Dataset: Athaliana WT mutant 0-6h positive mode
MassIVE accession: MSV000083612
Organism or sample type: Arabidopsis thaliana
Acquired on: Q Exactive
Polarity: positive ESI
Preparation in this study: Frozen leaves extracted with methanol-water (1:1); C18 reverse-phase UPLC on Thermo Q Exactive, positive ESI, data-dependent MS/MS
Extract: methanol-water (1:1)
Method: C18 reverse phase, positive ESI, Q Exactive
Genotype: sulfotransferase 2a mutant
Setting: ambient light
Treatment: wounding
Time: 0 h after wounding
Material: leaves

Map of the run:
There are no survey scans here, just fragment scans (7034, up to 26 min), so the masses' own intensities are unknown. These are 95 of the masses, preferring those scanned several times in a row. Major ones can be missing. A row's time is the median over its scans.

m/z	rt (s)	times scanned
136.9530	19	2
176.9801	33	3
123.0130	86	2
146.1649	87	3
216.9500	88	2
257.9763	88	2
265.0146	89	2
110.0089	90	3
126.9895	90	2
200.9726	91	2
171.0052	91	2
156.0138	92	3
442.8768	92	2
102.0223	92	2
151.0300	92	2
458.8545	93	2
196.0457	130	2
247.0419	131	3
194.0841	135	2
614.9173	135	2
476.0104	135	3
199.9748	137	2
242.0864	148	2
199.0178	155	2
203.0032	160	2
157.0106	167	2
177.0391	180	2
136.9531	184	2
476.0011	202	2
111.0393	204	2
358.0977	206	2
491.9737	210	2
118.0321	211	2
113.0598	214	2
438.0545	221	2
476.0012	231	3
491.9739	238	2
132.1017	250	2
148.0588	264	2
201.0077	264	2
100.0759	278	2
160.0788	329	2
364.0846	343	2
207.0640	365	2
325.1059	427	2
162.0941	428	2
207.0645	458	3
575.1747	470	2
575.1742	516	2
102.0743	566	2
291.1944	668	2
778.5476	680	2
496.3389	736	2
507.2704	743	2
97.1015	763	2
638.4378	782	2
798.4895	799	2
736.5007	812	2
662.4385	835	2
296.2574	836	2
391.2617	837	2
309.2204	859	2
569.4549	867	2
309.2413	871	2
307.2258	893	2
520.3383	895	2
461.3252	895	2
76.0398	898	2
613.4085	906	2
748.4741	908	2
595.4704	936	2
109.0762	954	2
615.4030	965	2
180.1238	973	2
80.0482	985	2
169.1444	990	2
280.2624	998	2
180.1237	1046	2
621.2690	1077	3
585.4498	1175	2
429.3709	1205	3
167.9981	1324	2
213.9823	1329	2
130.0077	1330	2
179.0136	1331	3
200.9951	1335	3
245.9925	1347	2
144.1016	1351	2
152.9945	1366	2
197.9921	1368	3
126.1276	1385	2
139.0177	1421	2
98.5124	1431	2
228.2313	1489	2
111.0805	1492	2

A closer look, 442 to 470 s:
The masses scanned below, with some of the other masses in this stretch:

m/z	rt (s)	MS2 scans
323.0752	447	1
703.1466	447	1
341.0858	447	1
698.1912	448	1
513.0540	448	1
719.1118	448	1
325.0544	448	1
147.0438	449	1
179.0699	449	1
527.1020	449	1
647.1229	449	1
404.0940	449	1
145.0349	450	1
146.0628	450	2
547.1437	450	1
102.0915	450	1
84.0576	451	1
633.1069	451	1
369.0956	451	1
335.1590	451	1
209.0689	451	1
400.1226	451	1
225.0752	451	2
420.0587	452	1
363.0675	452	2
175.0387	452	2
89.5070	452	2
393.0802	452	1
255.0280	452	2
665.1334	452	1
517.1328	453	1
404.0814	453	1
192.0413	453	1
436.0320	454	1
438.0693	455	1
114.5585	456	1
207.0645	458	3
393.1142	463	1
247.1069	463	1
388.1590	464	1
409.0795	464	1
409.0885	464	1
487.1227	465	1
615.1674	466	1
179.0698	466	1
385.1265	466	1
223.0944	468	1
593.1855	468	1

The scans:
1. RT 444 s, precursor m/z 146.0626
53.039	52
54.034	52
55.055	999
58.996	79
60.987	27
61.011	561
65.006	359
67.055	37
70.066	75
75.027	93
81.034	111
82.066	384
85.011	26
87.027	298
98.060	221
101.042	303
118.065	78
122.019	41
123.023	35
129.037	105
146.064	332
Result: Ion C6H12NOS+, likely [M+H]+ of C6H11NOS; structure open. (p = 0.85).
Peak formulas, by exact mass:
- 53.039: C4H5+ (C2H7NOS lost)
- 54.034: C3H4N+ (C3H8OS lost)
- 55.055: C4H7+ (C2H5NOS lost)
- 58.996: C2H3S+ (C4H9NO lost)
- 61.011: C2H5S+ (C4H7NO lost)
- 65.006: CH5OS+ (C5H7N lost)
- 70.066: C4H8N+ (C2H4OS lost)
- 75.027: C3H7S+ (C3H5NO lost)
- 81.034: C5H5O+
- 82.066: C5H8N+ (CH4OS lost)
- 87.027: C4H7S+ (C2H5NO lost)
- 98.060: C5H8NO+ (CH4S lost)
- 101.042: C5H9S+ (CH3NO lost)
- 129.037: C6H9OS+ (NH3 lost)
- 146.064: precursor

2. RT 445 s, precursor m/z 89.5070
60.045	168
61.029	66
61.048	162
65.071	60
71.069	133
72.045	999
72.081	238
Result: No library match. No confident formula.

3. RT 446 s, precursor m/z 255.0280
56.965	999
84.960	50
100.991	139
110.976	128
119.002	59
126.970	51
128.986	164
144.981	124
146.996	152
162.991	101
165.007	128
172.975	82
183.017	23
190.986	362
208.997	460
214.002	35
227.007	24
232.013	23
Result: Probably not a sample metabolite as such: calcium adduct ion, CaC8H11N2O5+. (p = 0.84)

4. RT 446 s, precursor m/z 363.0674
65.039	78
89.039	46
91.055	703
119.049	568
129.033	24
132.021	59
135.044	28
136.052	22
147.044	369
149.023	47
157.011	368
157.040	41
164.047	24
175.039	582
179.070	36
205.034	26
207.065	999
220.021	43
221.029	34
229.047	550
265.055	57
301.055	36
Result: [M+Na]+ of C15H16O9, probably Sinapoyl malate, COc1cc(C=CC(=O)OC(CC(=O)O)C(=O)O)cc(OC)c1O. (p = 0.71). Likely class: Cinnamic acids and derivatives.
Peak formulas, by exact mass:
- 65.039: C5H5+
- 89.039: C7H5+
- 91.055: C7H7+ benzyl/tropylium
- 119.049: C8H7O+
- 147.044: C9H7O2+ coumaroyl acylium
- 149.023: C8H5O3+
- 157.011: C4H6NaO5+
- 175.039: C10H7O3+ (C5H9NaO6 lost)
- 207.065: C11H11O4+ (piece *C(=O)C=Cc1cc(OC)c(O)c(OC)c1)
- 229.047: C11H10NaO4+ (C4H6O5 lost)
- 265.055: C9H13O9+ (C6H3Na lost)
Candidates for C15H16O9 [M+Na]+, with the chance of each:
- 71% Sinapoyl malate, COc1cc(C=CC(=O)OC(CC(=O)O)C(=O)O)cc(OC)c1O
- 29% something else

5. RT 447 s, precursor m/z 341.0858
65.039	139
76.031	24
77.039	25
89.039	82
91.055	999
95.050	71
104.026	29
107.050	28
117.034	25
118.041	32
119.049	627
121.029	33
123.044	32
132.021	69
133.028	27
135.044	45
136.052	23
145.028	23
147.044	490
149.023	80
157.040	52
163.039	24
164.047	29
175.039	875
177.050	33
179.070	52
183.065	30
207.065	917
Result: Comes out with scan 4, and the two masses fit one molecule, C15H16O9, as [M+Na]+ there and [M+H]+ here. [M+H]+, C15H16O9, COc1cc(C=CC(=O)OC(CC(=O)O)C(=O)O)cc(OC)c1O, Sinapoyl malate [level 2] Isomers are not excluded. Belongs to Cinnamic acids and derivatives.
Peak formulas, by exact mass:
- 65.039: C5H5+
- 89.039: C7H5+
- 91.055: C7H7+ benzyl/tropylium
- 117.034: C8H5O+
- 119.049: C8H7O+
- 135.044: C8H7O2+
- 147.044: C9H7O2+ coumaroyl acylium
- 149.023: C8H5O3+ (C7H12O6 lost)
- 175.039: C10H7O3+ (C5H10O6 lost)
- 179.070: C10H11O3+ (piece *C=Cc1cc(OC)c(O)c(OC)c1)
- 207.065: C11H11O4+ (piece *C(=O)C=Cc1cc(OC)c(O)c(OC)c1)

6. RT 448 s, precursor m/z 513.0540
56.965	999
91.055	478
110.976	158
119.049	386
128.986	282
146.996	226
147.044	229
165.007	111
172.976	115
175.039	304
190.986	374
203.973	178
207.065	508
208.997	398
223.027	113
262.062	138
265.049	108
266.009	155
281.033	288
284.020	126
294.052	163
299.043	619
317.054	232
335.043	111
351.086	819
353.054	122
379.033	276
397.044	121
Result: Probably not a sample metabolite as such: calcium adduct ion, CaC18H18N4O10Na+. (p = 0.69)

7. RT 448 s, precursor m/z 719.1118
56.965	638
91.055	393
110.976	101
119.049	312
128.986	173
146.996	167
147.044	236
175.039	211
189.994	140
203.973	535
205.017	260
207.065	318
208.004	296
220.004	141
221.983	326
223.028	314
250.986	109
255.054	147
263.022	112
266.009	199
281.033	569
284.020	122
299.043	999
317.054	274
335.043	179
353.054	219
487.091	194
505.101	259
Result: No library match. No confident formula. Small ions: 91.055 C7H7+. Commonly read as 91.055 (benzyl or tropylium), though other structures fit.

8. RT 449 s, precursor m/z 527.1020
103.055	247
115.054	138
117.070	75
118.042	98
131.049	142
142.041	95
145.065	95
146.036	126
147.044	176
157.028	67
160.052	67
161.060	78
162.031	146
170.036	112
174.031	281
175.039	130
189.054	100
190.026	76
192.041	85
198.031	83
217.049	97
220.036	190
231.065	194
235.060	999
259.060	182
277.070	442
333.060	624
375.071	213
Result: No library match. No confident formula. Small ions: 117.070 C9H9+, 115.054 C9H7+, 103.055 C8H7+.

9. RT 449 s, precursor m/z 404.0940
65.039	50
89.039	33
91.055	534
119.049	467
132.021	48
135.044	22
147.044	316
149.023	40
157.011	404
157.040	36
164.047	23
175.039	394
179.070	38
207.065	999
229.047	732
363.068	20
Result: Tentative composition C17H19NNaO9+. (p = 0.70).
Peak formulas, by exact mass:
- 65.039: C5H5+
- 91.055: C7H7+
- 119.049: C8H7O+
- 147.044: C9H7O2+
- 157.011: C4H6NaO5+
- 175.039: C10H7O3+
- 207.065: C11H11O4+ (C6H8NNaO5 lost)
- 229.047: C11H10NaO4+ (C6H9NO5 lost)

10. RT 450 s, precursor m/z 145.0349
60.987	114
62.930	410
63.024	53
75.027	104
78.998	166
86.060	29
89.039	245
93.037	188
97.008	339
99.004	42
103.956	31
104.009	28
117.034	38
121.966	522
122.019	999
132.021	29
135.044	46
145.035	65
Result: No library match. No confident formula.

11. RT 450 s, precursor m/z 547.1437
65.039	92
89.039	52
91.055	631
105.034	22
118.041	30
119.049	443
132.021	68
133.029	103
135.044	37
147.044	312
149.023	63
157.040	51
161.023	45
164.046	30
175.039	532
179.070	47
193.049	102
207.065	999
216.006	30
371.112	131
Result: Ion C26H27O13+, likely [M+H]+ of C26H26O13; structure open. (p = 0.77).
Peak formulas, by exact mass:
- 65.039: C5H5+
- 89.039: C7H5+
- 91.055: C7H7+
- 119.049: C8H7O+
- 133.029: C8H5O2+
- 147.044: C9H7O2+
- 149.023: C8H5O3+
- 161.023: C9H5O3+
- 175.039: C10H7O3+
- 179.070: C10H11O3+
- 193.049: C10H9O4+
- 207.065: C11H11O4+

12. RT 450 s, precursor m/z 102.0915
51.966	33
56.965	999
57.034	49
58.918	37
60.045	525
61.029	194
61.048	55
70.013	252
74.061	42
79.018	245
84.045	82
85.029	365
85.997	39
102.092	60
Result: Tentative composition C5H12NO+. This ion alone may not settle the call. Some main peaks are unassigned, so the spectrum may be mixed.

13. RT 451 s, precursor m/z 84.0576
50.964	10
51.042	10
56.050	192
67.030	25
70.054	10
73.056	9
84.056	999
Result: Ion C3H6N3+, likely [M+H]+ of C3H5N3; structure open.

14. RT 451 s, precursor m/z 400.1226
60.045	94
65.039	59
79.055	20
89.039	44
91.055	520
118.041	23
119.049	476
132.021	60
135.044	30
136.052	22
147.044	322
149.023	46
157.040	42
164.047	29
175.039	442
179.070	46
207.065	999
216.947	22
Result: Tentative composition C17H22NO10+. (p = 0.87).
Peak formulas, by exact mass:
- 60.045: C2H6NO+
- 65.039: C5H5+
- 89.039: C7H5+
- 91.055: C7H7+
- 119.049: C8H7O+
- 147.044: C9H7O2+
- 149.023: C8H5O3+
- 175.039: C10H7O3+
- 179.070: C10H11O3+
- 207.065: C11H11O4+ (C6H11NO6 lost)

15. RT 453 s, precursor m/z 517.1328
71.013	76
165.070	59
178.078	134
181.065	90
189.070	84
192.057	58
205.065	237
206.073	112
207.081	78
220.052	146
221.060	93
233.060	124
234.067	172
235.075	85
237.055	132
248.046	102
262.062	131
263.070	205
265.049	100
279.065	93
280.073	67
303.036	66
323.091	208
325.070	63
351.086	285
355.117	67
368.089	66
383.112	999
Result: Ion C25H25O12+, likely [M+H]+ of C25H24O12; structure open. (p = 0.97).
Peak formulas, by exact mass:
- 71.013: C3H3O2+
- 165.070: C13H9+
- 178.078: C14H10+•
- 181.065: C13H9O+
- 189.070: C15H9+
- 205.065: C15H9O+
- 206.073: C15H10O+•
- 207.081: C15H11O+
- 220.052: C15H8O2+•
- 221.060: C15H9O2+
- 233.060: C16H9O2+
- 234.067: C16H10O2+•
- 237.055: C15H9O3+
- 263.070: C17H11O3+
- 303.036: C11H11O10+
- 323.091: C19H15O5+ (C6H10O7 lost)
- 383.112: C21H19O7+ (C4H6O5 lost)

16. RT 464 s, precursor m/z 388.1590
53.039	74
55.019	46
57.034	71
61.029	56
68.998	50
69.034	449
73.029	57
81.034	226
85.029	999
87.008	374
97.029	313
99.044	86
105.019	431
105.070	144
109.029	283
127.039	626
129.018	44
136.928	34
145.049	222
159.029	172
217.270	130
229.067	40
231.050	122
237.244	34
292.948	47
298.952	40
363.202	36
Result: Ion C17H26NO9+, likely [M+NH4]+ of C17H22O9; structure open. (p = 0.98).
Peak formulas, by exact mass:
- 53.039: C4H5+
- 55.019: C3H3O+
- 57.034: C3H5O+
- 61.029: C2H5O2+
- 68.998: C3HO2+
- 69.034: C4H5O+
- 73.029: C3H5O2+
- 81.034: C5H5O+
- 85.029: C4H5O2+
- 87.008: C3H3O3+
- 97.029: C5H5O2+
- 99.044: C5H7O2+
- 105.019: C3H5O4+
- 105.070: C8H9+
- 109.029: C6H5O2+
- 127.039: C6H7O3+
- 129.018: C5H5O4+
- 145.049: C6H9O4+
- 159.029: C6H7O5+
- 231.050: C9H11O7+ (C8H15NO2 lost)
Candidates for C17H22O9 [M+NH4]+, with the chance of each:
- 15% O=C(O)CC(=O)OCC1OC(OCCc2ccccc2)C(O)C(O)C1O (in silico)
- 85% something else

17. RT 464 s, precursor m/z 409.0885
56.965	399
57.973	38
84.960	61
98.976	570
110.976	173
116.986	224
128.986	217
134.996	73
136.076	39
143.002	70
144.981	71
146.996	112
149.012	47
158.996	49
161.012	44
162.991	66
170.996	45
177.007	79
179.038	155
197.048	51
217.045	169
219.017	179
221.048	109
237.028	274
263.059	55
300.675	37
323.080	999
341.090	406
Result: Elutes with scan 16, and the two masses fit one molecule, C17H22O9, as [M+NH4]+ there and [M+K]+ here. That would make the ion C17H22KO9+.

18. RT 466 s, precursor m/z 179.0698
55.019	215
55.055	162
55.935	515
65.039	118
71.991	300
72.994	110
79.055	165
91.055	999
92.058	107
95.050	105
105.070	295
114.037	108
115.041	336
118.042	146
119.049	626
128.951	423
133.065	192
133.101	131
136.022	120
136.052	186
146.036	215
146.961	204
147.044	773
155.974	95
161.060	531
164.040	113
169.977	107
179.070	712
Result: Formula C10H10O3, ion [M+H]+. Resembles Coniferyl aldehyde (c1(OC)cc(C=CC=O)ccc1O) but not peak for peak; possibly an isomer. Compound class: Phenols.
Peak formulas, by exact mass:
- 65.039: C5H5+ (C5H6O3 lost)
- 79.055: C6H7+ (C4H4O3 lost)
- 91.055: C7H7+ (C3H4O3 lost)
- 105.070: C8H9+ (C2H2O3 lost)
- 118.042: C8H6O+•
- 119.049: C8H7O+ (C2H4O2 lost)
- 133.065: C9H9O+ (CH2O2 lost)
- 136.052: C8H8O2+•
- 146.036: C9H6O2+•
- 147.044: C9H7O2+ (CH4O lost)
- 161.060: C10H9O2+ (H2O lost)
- 179.070: precursor

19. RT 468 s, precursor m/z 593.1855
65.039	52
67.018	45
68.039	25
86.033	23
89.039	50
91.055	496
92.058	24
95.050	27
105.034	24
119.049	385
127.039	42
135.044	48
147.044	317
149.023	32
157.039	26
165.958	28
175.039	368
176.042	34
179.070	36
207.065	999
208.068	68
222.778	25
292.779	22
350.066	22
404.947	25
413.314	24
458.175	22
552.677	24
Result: Ion formula C28H33O14+; adduct and structure open. (p = 1.00). Likely class: Cinnamic acids and derivatives.
Peak formulas, by exact mass:
- 65.039: C5H5+
- 67.018: C4H3O+
- 89.039: C7H5+
- 91.055: C7H7+
- 119.049: C8H7O+
- 127.039: C6H7O3+
- 135.044: C8H7O2+
- 147.044: C9H7O2+
- 175.039: C10H7O3+
- 207.065: C11H11O4+

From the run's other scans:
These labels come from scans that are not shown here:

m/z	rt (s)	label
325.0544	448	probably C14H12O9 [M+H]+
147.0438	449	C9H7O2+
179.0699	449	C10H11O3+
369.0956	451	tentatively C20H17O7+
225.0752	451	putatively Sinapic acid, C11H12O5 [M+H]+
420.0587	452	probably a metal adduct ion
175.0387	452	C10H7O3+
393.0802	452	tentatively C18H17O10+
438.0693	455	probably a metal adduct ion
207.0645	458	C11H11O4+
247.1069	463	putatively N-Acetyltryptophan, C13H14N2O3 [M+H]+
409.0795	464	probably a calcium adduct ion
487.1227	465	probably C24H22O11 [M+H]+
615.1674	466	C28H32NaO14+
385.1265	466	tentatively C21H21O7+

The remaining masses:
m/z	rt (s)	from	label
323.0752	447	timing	probably [M+H-H2O]+ of the molecule that gives 341.0858 (putatively Sinapoyl malate)
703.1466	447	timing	probably [2M+Na]+ of the molecule that gives 341.0858 (putatively Sinapoyl malate)
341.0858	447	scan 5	putatively Sinapoyl malate, C15H16O9 [M+H]+
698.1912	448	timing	probably [2M+NH4]+ of the molecule that gives 341.0858 (putatively Sinapoyl malate)
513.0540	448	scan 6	probably a calcium adduct ion
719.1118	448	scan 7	no label
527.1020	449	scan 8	no label
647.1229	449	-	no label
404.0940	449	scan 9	tentatively C17H19NNaO9+
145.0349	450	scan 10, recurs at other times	no label (perhaps background, or a peak's tail)
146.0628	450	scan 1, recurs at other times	probably C6H11NOS [M+H]+ (perhaps background, or a peak's tail)
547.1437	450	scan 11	probably C26H26O13 [M+H]+
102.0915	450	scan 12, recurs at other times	tentatively C5H12NO+ (the spectrum may be mixed) (perhaps background, or a peak's tail)
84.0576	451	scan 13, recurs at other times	probably C3H5N3 [M+H]+ (perhaps background, or a peak's tail)
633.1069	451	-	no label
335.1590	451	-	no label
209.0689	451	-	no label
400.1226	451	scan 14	tentatively C17H22NO10+
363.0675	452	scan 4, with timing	probably [M+Na]+ of the molecule that gives 341.0858 (putatively Sinapoyl malate)
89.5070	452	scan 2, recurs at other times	no label (perhaps background, or a peak's tail)
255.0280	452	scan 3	probably a calcium adduct ion
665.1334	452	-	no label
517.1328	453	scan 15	probably C25H24O12 [M+H]+
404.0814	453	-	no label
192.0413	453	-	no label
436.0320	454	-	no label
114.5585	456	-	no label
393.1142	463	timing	probably [M+Na]+ of the molecule that gives 388.1590 (C17H22O9)
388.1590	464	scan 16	probably C17H22O9 [M+NH4]+
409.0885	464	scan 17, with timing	probably [M+K]+ of the molecule that gives 388.1590 (C17H22O9)
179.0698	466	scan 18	tentatively Coniferyl aldehyde or an isomer, C10H10O3 [M+H]+
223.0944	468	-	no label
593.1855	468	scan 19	C28H33O14+

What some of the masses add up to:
- At 447 s, 5 masses probably come from one molecule, putatively Sinapoyl malate (C15H16O9): 341.0858 [M+H]+, 363.0675 [M+Na]+, 323.0752 [M+H-H2O]+, 703.1466 [2M+Na]+ and 698.1912 [2M+NH4]+.
- At 464 s, 3 masses probably come from one molecule, C17H22O9: 388.1590 [M+NH4]+, 393.1142 [M+Na]+ and 409.0885 [M+K]+.